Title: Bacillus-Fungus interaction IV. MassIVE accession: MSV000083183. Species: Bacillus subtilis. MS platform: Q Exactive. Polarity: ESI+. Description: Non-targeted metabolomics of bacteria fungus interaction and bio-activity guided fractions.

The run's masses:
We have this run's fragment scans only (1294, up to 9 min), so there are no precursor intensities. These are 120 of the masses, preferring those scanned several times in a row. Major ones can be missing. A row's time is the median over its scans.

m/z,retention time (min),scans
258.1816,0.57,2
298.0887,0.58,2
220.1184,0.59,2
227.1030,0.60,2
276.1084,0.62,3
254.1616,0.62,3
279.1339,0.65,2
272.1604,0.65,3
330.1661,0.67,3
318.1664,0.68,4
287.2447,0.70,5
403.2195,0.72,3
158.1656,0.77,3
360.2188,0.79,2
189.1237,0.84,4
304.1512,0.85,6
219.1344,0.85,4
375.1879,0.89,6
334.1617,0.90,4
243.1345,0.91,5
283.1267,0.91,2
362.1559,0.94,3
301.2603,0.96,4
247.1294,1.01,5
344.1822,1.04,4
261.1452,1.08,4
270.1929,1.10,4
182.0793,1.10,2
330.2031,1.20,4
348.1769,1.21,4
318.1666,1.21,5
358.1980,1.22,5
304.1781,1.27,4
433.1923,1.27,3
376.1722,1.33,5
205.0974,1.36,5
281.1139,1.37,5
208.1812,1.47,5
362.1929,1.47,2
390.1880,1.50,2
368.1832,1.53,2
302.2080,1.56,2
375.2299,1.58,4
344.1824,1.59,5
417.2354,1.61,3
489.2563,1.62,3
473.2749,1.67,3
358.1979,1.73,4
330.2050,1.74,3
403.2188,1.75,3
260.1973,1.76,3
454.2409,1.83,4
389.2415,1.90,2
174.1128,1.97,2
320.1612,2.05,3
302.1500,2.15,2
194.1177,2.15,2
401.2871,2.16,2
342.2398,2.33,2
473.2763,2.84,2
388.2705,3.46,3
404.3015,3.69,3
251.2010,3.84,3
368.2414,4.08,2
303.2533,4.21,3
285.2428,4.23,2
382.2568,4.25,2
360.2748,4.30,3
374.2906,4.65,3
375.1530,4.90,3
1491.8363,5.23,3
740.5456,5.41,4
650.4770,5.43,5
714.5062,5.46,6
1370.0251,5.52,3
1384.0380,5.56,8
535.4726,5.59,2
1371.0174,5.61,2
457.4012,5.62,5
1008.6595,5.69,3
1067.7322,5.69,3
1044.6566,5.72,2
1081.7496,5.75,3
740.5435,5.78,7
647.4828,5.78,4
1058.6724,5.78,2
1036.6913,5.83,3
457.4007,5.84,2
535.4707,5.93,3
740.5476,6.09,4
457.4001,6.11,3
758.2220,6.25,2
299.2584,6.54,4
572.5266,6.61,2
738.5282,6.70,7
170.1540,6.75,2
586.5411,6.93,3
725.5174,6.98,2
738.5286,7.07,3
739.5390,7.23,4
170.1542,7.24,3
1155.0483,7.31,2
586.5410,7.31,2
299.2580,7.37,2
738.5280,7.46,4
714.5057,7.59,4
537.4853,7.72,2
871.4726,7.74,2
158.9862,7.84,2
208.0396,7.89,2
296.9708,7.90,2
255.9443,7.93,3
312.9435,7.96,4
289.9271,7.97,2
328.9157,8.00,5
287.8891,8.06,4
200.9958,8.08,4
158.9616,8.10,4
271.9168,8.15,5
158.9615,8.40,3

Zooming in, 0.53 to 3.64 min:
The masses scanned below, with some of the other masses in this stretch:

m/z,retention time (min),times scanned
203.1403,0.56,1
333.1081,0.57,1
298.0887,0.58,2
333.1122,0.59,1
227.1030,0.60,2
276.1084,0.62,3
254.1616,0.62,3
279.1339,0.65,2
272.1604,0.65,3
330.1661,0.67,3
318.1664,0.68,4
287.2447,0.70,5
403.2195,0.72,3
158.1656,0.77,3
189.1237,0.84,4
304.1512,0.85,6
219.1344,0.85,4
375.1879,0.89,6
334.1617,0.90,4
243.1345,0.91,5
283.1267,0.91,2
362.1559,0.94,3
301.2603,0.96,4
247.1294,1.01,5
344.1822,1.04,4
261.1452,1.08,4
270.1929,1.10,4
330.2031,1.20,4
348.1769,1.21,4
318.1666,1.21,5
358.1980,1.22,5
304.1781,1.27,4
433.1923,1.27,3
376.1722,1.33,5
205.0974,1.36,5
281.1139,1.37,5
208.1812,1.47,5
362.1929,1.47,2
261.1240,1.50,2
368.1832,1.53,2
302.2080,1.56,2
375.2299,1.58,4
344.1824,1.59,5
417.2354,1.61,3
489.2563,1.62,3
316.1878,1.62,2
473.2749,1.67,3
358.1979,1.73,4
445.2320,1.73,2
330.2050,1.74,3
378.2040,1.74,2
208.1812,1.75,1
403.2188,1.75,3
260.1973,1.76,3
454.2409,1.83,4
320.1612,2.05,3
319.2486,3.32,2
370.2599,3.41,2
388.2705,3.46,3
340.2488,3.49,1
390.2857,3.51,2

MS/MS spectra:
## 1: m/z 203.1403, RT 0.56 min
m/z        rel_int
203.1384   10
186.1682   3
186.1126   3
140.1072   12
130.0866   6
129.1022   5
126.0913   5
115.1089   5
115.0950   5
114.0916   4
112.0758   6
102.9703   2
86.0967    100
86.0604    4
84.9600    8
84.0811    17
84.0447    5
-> Small ions: 140.1072 C8H14NO+, 130.0866 C6H12NO2+, 129.1022 C6H13N2O+, 126.0913 C7H12NO+, 112.0758 C6H10NO+, 86.0967 C5H12N+, 84.0811 C5H10N+. Commonly read as 86.0967 (leucine or isoleucine immonium), 84.0811 (lysine or pipecolate immonium), though other structures fit. No confident formula. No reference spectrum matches.

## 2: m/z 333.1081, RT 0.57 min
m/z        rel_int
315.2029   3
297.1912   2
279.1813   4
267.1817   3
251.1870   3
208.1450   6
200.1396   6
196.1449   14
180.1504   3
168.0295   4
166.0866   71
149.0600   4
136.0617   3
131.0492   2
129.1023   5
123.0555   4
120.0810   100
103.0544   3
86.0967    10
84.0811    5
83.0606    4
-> Small ions: 166.0866 C9H12NO2+, 129.1023 C6H13N2O+, 120.0810 C8H10N+, 86.0967 C5H12N+. Commonly read as 120.0810 (phenylalanine immonium), though other structures fit. No confident formula. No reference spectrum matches.

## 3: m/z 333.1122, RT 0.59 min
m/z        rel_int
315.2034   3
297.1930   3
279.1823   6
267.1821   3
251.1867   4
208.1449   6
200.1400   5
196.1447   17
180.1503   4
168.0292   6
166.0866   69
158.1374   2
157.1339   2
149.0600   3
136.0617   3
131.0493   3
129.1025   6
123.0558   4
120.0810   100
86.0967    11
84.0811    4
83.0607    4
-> Small ions: 166.0866 C9H12NO2+, 129.1025 C6H13N2O+, 120.0810 C8H10N+, 86.0967 C5H12N+. Commonly read as 120.0810 (phenylalanine immonium), though other structures fit. No confident formula. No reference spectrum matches.

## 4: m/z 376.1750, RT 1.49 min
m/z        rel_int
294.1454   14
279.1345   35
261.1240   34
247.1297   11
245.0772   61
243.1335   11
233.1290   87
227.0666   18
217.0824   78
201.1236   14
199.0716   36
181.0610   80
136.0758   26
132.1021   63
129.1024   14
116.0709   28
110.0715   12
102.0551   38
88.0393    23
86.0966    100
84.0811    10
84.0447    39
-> Small ions: 136.0758 C8H10NO+, 132.1021 C6H14NO2+, 129.1024 C6H13N2O+, 116.0709 C5H10NO2+, 110.0715 C5H8N3+, 102.0551 C4H8NO2+, 88.0393 C3H6NO2+, 86.0966 C5H12N+, 84.0811 C5H10N+, 84.0447 C4H6NO+. Commonly read as 136.0758 (tyrosine immonium), 86.0966 (leucine or isoleucine immonium), 84.0447 (glutamate or glutamine fragment), though other structures fit. No confident formula. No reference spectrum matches.

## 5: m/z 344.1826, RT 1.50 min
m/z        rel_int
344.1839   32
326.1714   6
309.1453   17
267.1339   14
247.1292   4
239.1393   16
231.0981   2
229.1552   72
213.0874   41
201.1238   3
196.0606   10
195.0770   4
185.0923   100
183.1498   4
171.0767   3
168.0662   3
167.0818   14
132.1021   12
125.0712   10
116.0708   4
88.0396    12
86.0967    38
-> Tentatively Asp-Pro-Ile, CCC(C)C(NC(=O)C1CCCN1C(=O)C(N)CC(=O)O)C(=O)O or a related isomer (C15H25N3O6, [M+H]+).
Annotated peaks:
- 344.1839: precursor
- 326.1714: C15H24N3O5+ (loss of H2O)
- 309.1453: C15H21N2O5+ (loss of H2O + NH3)
- 267.1339: C13H19N2O4+ (loss of C2H7NO2)
- 247.1292: C10H19N2O5+ (loss of C5H7NO)
- 239.1393: C12H19N2O3+ (loss of C3H7NO3)
- 229.1552: C11H21N2O3+ (loss of C4H5NO3)
- 213.0874: C9H13N2O4+ (loss of C6H13NO2)
- 196.0606: C9H10NO4+ (loss of C6H16N2O2)
- 185.0923: C8H13N2O3+ (loss of C7H13NO3)
- 183.1498: C10H19N2O+ (loss of C5H7NO5)
- 167.0818: C8H11N2O2+ (loss of C7H15NO4)
- 132.1021: C6H14NO2+
- 125.0712: C6H9N2O+
- 88.0396: C3H6NO2+
- 86.0967: C5H12N+
Structure candidates for C15H25N3O6 [M+H]+, most likely first:
- Asp-Pro-Ile, CCC(C)C(NC(=O)C1CCCN1C(=O)C(N)CC(=O)O)C(=O)O (0.34)
- Asp-Pro-Leu, CC(C)CC(NC(=O)C1CCCN1C(=O)C(N)CC(=O)O)C(=O)O (0.16)
- not listed (0.50)

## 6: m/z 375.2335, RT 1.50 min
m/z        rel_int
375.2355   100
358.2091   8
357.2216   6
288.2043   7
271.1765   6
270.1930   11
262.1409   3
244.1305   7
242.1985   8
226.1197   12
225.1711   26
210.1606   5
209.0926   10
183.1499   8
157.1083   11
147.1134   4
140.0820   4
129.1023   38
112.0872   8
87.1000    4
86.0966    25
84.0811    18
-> Tentative composition C15H31N6O5+.
Annotated peaks:
- 375.2355: precursor
- 358.2091: C15H28N5O5+ (loss of NH3)
- 288.2043: C12H26N5O3+ (loss of C3H5NO2)
- 271.1765: C12H23N4O3+ (loss of C3H8N2O2)
- 270.1930: C12H24N5O2+ (loss of C3H7NO3)
- 262.1409: C10H20N3O5+ (loss of C5H11N3)
- 242.1985: C11H24N5O+ (loss of C4H7NO4)
- 226.1197: C10H16N3O3+ (loss of C5H15N3O2)
- 225.1711: C11H21N4O+ (loss of C4H10N2O4)
- 210.1606: C11H20N3O+ (loss of C4H11N3O4)
- 183.1499: C10H19N2O+ (loss of C5H12N4O4)
- 157.1083: C6H13N4O+
- 147.1134: C6H15N2O2+
- 140.0820: C6H10N3O+
- 129.1023: C6H13N2O+
- 112.0872: C5H10N3+
- 86.0966: C5H12N+
- 84.0811: C5H10N+

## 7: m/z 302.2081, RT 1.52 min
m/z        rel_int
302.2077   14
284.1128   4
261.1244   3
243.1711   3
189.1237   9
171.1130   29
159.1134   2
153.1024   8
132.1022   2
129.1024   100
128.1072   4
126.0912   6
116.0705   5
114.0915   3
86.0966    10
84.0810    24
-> Ion C14H28N3O4+, likely [M+H]+ of C14H27N3O4; structure open. Likely class: Carboxylic acids and derivatives.
Annotated peaks:
- 302.2077: precursor
- 189.1237: C8H17N2O3+ (loss of C6H11NO)
- 171.1130: C8H15N2O2+ (loss of C6H13NO2)
- 153.1024: C8H13N2O+ (loss of C6H15NO3)
- 129.1024: C6H13N2O+ (loss of C8H15NO3)
- 126.0912: C7H12NO+ (loss of C7H16N2O3)
- 116.0705: C5H10NO2+ (loss of C9H18N2O2)
- 86.0966: C5H12N+
- 84.0810: C5H10N+
Structure candidates for C14H27N3O4 [M+H]+, most likely first:
- CC(=O)NC(CCCCN)C(=O)NC(CC(C)C)C(=O)O (in silico) (0.08)
- CCC(C)C(NC(=O)C(CCCCN)NC(C)=O)C(=O)O (in silico) (0.03)
- not listed (0.89)

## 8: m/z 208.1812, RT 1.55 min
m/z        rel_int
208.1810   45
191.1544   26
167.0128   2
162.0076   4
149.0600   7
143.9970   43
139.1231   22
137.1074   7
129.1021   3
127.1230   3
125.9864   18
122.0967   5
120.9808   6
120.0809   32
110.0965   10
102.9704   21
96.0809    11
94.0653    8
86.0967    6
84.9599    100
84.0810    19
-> Losses from the precursor: NH3 to 191.1544. Small ions: 139.1231 C8H15N2+, 137.1074 C8H13N2+, 122.0967 C8H12N+, 120.0809 C8H10N+, 110.0965 C7H12N+, 96.0809 C6H10N+, 94.0653 C6H8N+, 86.0967 C5H12N+, 84.0810 C5H10N+. Commonly read as 120.0809 (phenylalanine immonium), 84.0810 (lysine or pipecolate immonium), though other structures fit. No confident formula. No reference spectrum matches.

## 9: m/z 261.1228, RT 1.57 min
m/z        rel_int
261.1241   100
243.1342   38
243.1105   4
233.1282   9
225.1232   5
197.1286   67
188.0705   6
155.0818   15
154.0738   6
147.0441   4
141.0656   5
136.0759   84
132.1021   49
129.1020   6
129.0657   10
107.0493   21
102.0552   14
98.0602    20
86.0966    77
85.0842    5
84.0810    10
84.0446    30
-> [M+H]+ of C14H16N2O3; probably cyclo(tyrosyl-prolyl), O=C1NC(Cc2ccc(O)cc2)C(=O)N2CCCC12 or a near isomer. Likely class: Carboxylic acids and derivatives.
Annotated peaks:
- 261.1241: precursor
- 233.1282: C13H17N2O2+ (loss of CO)
- 188.0705: C11H10NO2+ (loss of C3H7NO)
- 155.0818: C7H11N2O2+ (loss of C7H6O)
- 147.0441: C9H7O2+ (loss of C5H10N2O)
- 141.0656: C6H9N2O2+ (loss of C8H8O)
- 136.0759: C8H10NO+ (loss of C6H7NO2)
- 129.1020: C6H13N2O+ (loss of C8H4O2)
- 129.0657: C5H9N2O2+ (loss of C9H8O)
- 107.0493: C7H7O+ (loss of C7H10N2O2)
- 102.0552: C4H8NO2+ (loss of C10H9NO)
- 98.0602: C5H8NO+ (loss of C9H9NO2)
- 86.0966: C5H12N+ (loss of C9H5NO3)
- 84.0810: C5H10N+ (loss of C9H7NO3)
- 84.0446: C4H6NO+ (loss of C10H11NO2)

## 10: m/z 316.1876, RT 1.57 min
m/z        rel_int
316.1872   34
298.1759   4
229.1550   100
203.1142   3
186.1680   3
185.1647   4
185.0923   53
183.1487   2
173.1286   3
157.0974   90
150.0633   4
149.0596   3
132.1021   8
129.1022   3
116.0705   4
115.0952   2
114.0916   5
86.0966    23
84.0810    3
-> Ion C14H26N3O5+, likely [M+H]+ of C14H25N3O5; structure open.
Annotated peaks:
- 316.1872: precursor
- 229.1550: C11H21N2O3+ (loss of C3H5NO2)
- 185.0923: C8H13N2O3+ (loss of C6H13NO2)
- 157.0974: C7H13N2O2+ (loss of C7H13NO3)
- 132.1021: C6H14NO2+ (loss of C8H12N2O3)
- 116.0705: C5H10NO2+
- 114.0916: C6H12NO+
- 86.0966: C5H12N+

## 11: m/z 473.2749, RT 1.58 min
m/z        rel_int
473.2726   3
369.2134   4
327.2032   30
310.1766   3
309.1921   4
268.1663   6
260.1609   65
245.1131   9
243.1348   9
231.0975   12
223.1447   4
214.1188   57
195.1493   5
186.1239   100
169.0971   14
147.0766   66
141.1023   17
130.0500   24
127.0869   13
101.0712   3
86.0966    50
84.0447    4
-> Small ions: 169.0971 C8H13N2O2+, 147.0766 C5H11N2O3+, 141.1023 C7H13N2O+, 130.0500 C5H8NO3+, 127.0869 C6H11N2O+, 86.0966 C5H12N+. Commonly read as 86.0966 (leucine or isoleucine immonium), though other structures fit. No confident formula. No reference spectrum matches.

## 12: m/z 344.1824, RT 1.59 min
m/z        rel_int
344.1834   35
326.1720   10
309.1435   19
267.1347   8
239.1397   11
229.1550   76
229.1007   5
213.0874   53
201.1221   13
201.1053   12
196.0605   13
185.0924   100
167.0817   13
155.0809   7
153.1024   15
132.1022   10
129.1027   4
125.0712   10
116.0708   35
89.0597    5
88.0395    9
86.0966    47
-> Tentatively Asp-Pro-Ile, CCC(C)C(NC(=O)C1CCCN1C(=O)C(N)CC(=O)O)C(=O)O or a related isomer (C15H25N3O6, [M+H]+).
Annotated peaks:
- 344.1834: precursor
- 326.1720: C15H24N3O5+ (loss of H2O)
- 267.1347: C13H19N2O4+ (loss of C2H7NO2)
- 239.1397: C12H19N2O3+ (loss of C3H7NO3)
- 229.1550: C11H21N2O3+ (loss of C4H5NO3)
- 213.0874: C9H13N2O4+ (loss of C6H13NO2)
- 196.0605: C9H10NO4+ (loss of C6H16N2O2)
- 185.0924: C8H13N2O3+ (loss of C7H13NO3)
- 167.0817: C8H11N2O2+ (loss of C7H15NO4)
- 155.0809: C7H11N2O2+ (loss of C8H15NO4)
- 153.1024: C8H13N2O+ (loss of C7H13NO5)
- 132.1022: C6H14NO2+
- 129.1027: C6H13N2O+
- 125.0712: C6H9N2O+
- 116.0708: C5H10NO2+
- 89.0597: C4H9O2+
- 88.0395: C3H6NO2+
- 86.0966: C5H12N+
Structure candidates for C15H25N3O6 [M+H]+, most likely first:
- Asp-Pro-Ile, CCC(C)C(NC(=O)C1CCCN1C(=O)C(N)CC(=O)O)C(=O)O (0.34)
- Asp-Pro-Leu, CC(C)CC(NC(=O)C1CCCN1C(=O)C(N)CC(=O)O)C(=O)O (0.16)
- not listed (0.50)

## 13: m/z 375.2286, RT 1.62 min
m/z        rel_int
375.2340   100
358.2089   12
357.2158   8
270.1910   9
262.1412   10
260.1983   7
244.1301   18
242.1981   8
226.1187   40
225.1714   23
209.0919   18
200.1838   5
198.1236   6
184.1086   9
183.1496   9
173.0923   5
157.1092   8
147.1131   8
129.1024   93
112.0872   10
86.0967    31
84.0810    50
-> Small ions: 147.1131 C6H15N2O2+, 129.1024 C6H13N2O+, 112.0872 C5H10N3+, 86.0967 C5H12N+, 84.0810 C5H10N+. Commonly read as 86.0967 (leucine or isoleucine immonium), 84.0810 (lysine or pipecolate immonium), though other structures fit. No confident formula. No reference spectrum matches.

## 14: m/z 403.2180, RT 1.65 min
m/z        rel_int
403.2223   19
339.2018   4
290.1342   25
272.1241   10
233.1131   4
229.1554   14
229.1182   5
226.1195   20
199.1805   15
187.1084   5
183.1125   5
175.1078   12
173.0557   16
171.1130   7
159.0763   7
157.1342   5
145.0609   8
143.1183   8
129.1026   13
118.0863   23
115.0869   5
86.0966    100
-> Tentative composition C17H31N4O7+. A better scan would help confirm this.
Annotated peaks:
- 403.2223: precursor
- 290.1342: C11H20N3O6+ (loss of C6H11NO)
- 272.1241: C11H18N3O5+ (loss of C6H13NO2)
- 233.1131: C9H17N2O5+ (loss of C8H14N2O2)
- 229.1554: C11H21N2O3+ (loss of C6H10N2O4)
- 229.1182: C10H17N2O4+ (loss of C7H14N2O3)
- 226.1195: C10H16N3O3+ (loss of C7H15NO4)
- 199.1805: C11H23N2O+
- 187.1084: C8H15N2O3+
- 183.1125: C9H15N2O2+
- 175.1078: C7H15N2O3+
- 173.0557: C6H9N2O4+
- 171.1130: C8H15N2O2+
- 159.0763: C6H11N2O3+
- 157.1342: C8H17N2O+
- 145.0609: C5H9N2O3+
- 143.1183: C7H15N2O+
- 129.1026: C6H13N2O+
- 118.0863: C5H12NO2+
- 115.0869: C5H11N2O+
- 86.0966: C5H12N+

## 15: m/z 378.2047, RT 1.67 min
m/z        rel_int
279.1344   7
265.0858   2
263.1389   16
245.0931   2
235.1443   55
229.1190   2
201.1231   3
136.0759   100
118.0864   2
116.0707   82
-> Ion C19H28N3O5+, likely [M+H]+ of C19H27N3O5; structure open. Likely class: Carboxylic acids and derivatives.
Annotated peaks:
- 279.1344: C14H19N2O4+ (loss of C5H9NO)
- 263.1389: C14H19N2O3+ (loss of C5H9NO2)
- 235.1443: C13H19N2O2+ (loss of C6H9NO3)
- 136.0759: C8H10NO+
- 116.0707: C5H10NO2+
Structure candidates for C19H27N3O5 [M+H]+, most likely first:
- Val-Tyr-Pro, CC(C)C(N)C(=O)NC(Cc1ccc(O)cc1)C(=O)N1CCCC1C(=O)O (0.27)
- Tyr-Val-Pro, CC(C)C(NC(=O)C(N)Cc1ccc(O)cc1)C(=O)N1CCCC1C(=O)O (0.20)
- not listed (0.53)

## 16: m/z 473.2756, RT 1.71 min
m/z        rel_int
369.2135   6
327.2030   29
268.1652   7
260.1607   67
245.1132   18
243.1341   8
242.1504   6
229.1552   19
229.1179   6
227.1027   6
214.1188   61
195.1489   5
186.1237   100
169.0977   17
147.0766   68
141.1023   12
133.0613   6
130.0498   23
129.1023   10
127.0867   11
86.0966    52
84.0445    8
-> Small ions: 169.0977 C8H13N2O2+, 147.0766 C5H11N2O3+, 141.1023 C7H13N2O+, 130.0498 C5H8NO3+, 129.1023 C6H13N2O+, 127.0867 C6H11N2O+, 86.0966 C5H12N+, 84.0445 C4H6NO+. Commonly read as 86.0966 (leucine or isoleucine immonium), though other structures fit. No confident formula. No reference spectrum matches.

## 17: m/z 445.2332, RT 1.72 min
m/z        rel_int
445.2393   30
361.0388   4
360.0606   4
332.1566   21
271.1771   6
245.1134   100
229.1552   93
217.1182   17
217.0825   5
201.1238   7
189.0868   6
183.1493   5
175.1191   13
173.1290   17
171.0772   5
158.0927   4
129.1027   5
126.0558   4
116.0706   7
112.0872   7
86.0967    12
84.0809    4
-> Small ions: 173.1290 C8H17N2O2+, 116.0706 C5H10NO2+, 112.0872 C5H10N3+, 86.0967 C5H12N+. No confident formula. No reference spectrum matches.

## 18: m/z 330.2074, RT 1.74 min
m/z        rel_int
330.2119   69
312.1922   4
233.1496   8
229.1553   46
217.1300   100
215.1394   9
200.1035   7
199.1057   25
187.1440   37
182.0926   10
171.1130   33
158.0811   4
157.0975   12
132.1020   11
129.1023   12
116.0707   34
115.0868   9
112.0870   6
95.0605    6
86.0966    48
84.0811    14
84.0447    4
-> Small ions: 132.1020 C6H14NO2+, 129.1023 C6H13N2O+, 116.0707 C5H10NO2+, 115.0868 C5H11N2O+, 112.0870 C5H10N3+, 95.0605 C5H7N2+, 86.0966 C5H12N+, 84.0811 C5H10N+. Commonly read as 86.0966 (leucine or isoleucine immonium), though other structures fit. No confident formula. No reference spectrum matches.

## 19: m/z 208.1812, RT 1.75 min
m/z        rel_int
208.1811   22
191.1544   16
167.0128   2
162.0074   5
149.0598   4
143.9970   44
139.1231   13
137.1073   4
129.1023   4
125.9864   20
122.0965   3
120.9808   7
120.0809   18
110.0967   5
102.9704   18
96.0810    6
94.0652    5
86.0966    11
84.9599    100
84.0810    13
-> Losses from the precursor: NH3 to 191.1544. Small ions: 139.1231 C8H15N2+, 120.0809 C8H10N+, 96.0810 C6H10N+, 86.0966 C5H12N+, 84.0810 C5H10N+. Commonly read as 120.0809 (phenylalanine immonium), though other structures fit. No confident formula. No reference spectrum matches.

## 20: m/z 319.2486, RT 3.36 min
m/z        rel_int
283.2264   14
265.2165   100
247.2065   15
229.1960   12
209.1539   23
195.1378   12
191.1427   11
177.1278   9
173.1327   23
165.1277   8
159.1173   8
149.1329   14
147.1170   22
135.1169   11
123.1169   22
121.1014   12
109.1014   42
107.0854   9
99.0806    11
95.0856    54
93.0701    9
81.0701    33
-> Ion C17H35O5+, likely [M+H]+ of C17H34O5; structure open. Likely class: Fatty Acyls.
Annotated peaks:
- 283.2264: C17H31O3+ (loss of 2 H2O)
- 265.2165: C17H29O2+ (loss of 3 H2O)
- 247.2065: C17H27O+
- 229.1960: C17H25+
- 173.1327: C13H17+
- 165.1277: C11H17O+
- 159.1173: C12H15+
- 149.1329: C11H17+
- 147.1170: C11H15+
- 135.1169: C10H15+
- 123.1169: C9H15+
- 121.1014: C9H13+
- 109.1014: C8H13+
- 107.0854: C8H11+
- 99.0806: C6H11O+
- 95.0856: C7H11+
- 93.0701: C7H9+
- 81.0701: C6H9+

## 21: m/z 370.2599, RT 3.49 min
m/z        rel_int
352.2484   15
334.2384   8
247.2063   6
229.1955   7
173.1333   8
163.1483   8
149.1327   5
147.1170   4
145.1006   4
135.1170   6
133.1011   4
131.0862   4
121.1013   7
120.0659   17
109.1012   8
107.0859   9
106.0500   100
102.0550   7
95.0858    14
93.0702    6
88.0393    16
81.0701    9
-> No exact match. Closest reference: FA 18:2 amide of serine ([M+H]+ 368.2795), shifted by +1.9793 (+O -CH2). Formula C20H35NO5, [M+H]+. The scaffold is a hypothesis.
Annotated peaks:
- 352.2484: C20H34NO4+ (loss of H2O)
- 247.2063: C17H27O+ (loss of C3H9NO4)
- 163.1483: C12H19+
- 149.1327: C11H17+
- 147.1170: C11H15+
- 135.1170: C10H15+
- 133.1011: C10H13+
- 121.1013: C9H13+
- 109.1012: C8H13+
- 107.0859: C8H11+
- 106.0500: C3H8NO3+
- 95.0858: C7H11+
- 93.0702: C7H9+
- 88.0393: C3H6NO2+
- 81.0701: C6H9+

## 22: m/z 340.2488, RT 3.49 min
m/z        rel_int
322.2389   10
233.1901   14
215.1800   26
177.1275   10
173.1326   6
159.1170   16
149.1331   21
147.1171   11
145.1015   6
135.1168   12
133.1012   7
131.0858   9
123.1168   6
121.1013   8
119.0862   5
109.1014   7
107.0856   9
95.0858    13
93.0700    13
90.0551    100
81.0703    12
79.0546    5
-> Ion C19H34NO4+, likely [M+H]+ of C19H33NO4; structure open. Likely class: Carboxylic acids and derivatives.
Annotated peaks:
- 322.2389: C19H32NO3+ (loss of H2O)
- 233.1901: C16H25O+ (loss of C3H9NO3)
- 215.1800: C16H23+
- 177.1275: C12H17O+ (loss of C7H17NO3)
- 173.1326: C13H17+
- 159.1170: C12H15+
- 149.1331: C11H17+ (loss of C8H17NO4)
- 147.1171: C11H15+ (loss of C8H19NO4)
- 145.1015: C11H13+
- 135.1168: C10H15+
- 133.1012: C10H13+
- 131.0858: C10H11+
- 123.1168: C9H15+
- 121.1013: C9H13+
- 119.0862: C9H11+
- 109.1014: C8H13+
- 107.0856: C8H11+
- 95.0858: C7H11+
- 93.0700: C7H9+
- 90.0551: C3H8NO2+
- 81.0703: C6H9+
- 79.0546: C6H7+

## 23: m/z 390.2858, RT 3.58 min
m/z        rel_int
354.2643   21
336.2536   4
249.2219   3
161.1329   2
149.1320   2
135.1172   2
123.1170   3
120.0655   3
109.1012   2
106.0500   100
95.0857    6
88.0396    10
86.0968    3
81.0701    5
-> Ion C20H40NO6+, likely [M+H]+ of C20H39NO6; structure open.
Annotated peaks:
- 354.2643: C20H36NO4+ (loss of 2 H2O)
- 336.2536: C20H34NO3+ (loss of 3 H2O)
- 106.0500: C3H8NO3+
- 95.0857: C7H11+
- 88.0396: C3H6NO2+
- 81.0701: C6H9+

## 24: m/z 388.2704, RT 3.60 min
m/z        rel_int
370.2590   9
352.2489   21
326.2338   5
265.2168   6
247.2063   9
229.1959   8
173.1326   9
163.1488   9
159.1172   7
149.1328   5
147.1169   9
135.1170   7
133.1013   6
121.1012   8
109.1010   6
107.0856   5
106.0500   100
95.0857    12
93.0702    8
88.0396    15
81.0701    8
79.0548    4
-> Ion C20H38NO6+, likely [M+H]+ of C20H37NO6; structure open.
Annotated peaks:
- 370.2590: C20H36NO5+ (loss of H2O)
- 352.2489: C20H34NO4+ (loss of 2 H2O)
- 326.2338: C18H32NO4+ (loss of C2H6O2)
- 265.2168: C17H29O2+ (loss of C3H9NO4)
- 247.2063: C17H27O+
- 229.1959: C17H25+
- 173.1326: C13H17+
- 163.1488: C12H19+
- 159.1172: C12H15+
- 149.1328: C11H17+
- 147.1169: C11H15+
- 135.1170: C10H15+
- 133.1013: C10H13+
- 121.1012: C9H13+
- 109.1010: C8H13+
- 107.0856: C8H11+
- 106.0500: C3H8NO3+
- 95.0857: C7H11+
- 93.0702: C7H9+
- 88.0396: C3H6NO2+
- 81.0701: C6H9+
- 79.0548: C6H7+

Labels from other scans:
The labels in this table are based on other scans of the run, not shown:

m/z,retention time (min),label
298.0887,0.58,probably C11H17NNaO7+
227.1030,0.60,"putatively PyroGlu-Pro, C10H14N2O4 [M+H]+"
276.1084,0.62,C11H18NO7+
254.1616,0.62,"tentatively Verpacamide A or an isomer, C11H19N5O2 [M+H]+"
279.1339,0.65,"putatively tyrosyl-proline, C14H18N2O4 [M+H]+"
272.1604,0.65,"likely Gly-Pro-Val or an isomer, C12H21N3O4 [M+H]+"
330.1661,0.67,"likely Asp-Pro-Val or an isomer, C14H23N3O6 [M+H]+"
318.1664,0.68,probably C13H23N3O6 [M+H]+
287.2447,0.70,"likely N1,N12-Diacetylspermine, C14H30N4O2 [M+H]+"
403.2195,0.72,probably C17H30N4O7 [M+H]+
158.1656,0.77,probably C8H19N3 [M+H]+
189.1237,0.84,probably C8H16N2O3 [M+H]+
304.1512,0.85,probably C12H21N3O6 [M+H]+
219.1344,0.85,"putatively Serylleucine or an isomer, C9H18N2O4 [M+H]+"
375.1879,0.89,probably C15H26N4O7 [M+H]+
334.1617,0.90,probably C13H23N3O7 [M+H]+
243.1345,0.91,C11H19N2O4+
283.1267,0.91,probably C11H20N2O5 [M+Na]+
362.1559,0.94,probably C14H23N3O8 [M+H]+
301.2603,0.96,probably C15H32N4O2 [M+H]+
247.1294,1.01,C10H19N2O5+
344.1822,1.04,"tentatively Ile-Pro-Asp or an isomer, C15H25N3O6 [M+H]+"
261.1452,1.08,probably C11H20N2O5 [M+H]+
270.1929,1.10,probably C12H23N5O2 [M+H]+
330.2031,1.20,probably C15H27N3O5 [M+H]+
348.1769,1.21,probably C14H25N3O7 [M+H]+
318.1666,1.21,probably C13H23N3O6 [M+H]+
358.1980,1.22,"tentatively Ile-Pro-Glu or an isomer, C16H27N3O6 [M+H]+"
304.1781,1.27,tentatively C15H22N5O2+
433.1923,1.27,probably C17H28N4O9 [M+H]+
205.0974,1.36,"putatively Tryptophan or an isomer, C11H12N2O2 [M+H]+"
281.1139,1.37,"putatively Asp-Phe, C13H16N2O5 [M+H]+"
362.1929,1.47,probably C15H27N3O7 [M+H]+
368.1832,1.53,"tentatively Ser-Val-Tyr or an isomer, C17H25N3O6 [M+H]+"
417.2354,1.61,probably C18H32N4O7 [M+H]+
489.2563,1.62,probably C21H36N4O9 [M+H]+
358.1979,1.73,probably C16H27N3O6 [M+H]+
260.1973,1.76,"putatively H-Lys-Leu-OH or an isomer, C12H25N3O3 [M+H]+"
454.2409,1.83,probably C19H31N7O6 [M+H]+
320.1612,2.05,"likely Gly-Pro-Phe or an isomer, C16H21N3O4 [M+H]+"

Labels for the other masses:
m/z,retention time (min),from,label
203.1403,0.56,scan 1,unknown
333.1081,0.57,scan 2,unknown
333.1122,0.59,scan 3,unknown
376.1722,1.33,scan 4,unknown
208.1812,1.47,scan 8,unknown
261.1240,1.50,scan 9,"likely cyclo(tyrosyl-prolyl) or an isomer, C14H16N2O3 [M+H]+"
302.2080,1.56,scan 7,probably C14H27N3O4 [M+H]+
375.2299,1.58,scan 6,tentatively C15H31N6O5+
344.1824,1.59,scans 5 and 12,"tentatively Asp-Pro-Ile or an isomer, C15H25N3O6 [M+H]+"
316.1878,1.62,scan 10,probably C14H25N3O5 [M+H]+
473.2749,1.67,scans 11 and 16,unknown
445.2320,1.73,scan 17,unknown
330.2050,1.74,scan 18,unknown
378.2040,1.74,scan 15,probably C19H27N3O5 [M+H]+
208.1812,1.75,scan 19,unknown
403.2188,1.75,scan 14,tentatively C17H31N4O7+
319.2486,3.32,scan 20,probably C17H34O5 [M+H]+
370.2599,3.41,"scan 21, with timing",probably [M+H-H2O]+ of the molecule that gives 388.2705 (C20H37NO6)
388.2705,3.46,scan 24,probably C20H37NO6 [M+H]+
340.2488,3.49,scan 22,probably C19H33NO4 [M+H]+
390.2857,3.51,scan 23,probably C20H39NO6 [M+H]+

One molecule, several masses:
- At 3.46 min, 2 masses probably come from one molecule, C20H37NO6: 388.2705 [M+H]+ and 370.2599 [M+H-H2O]+.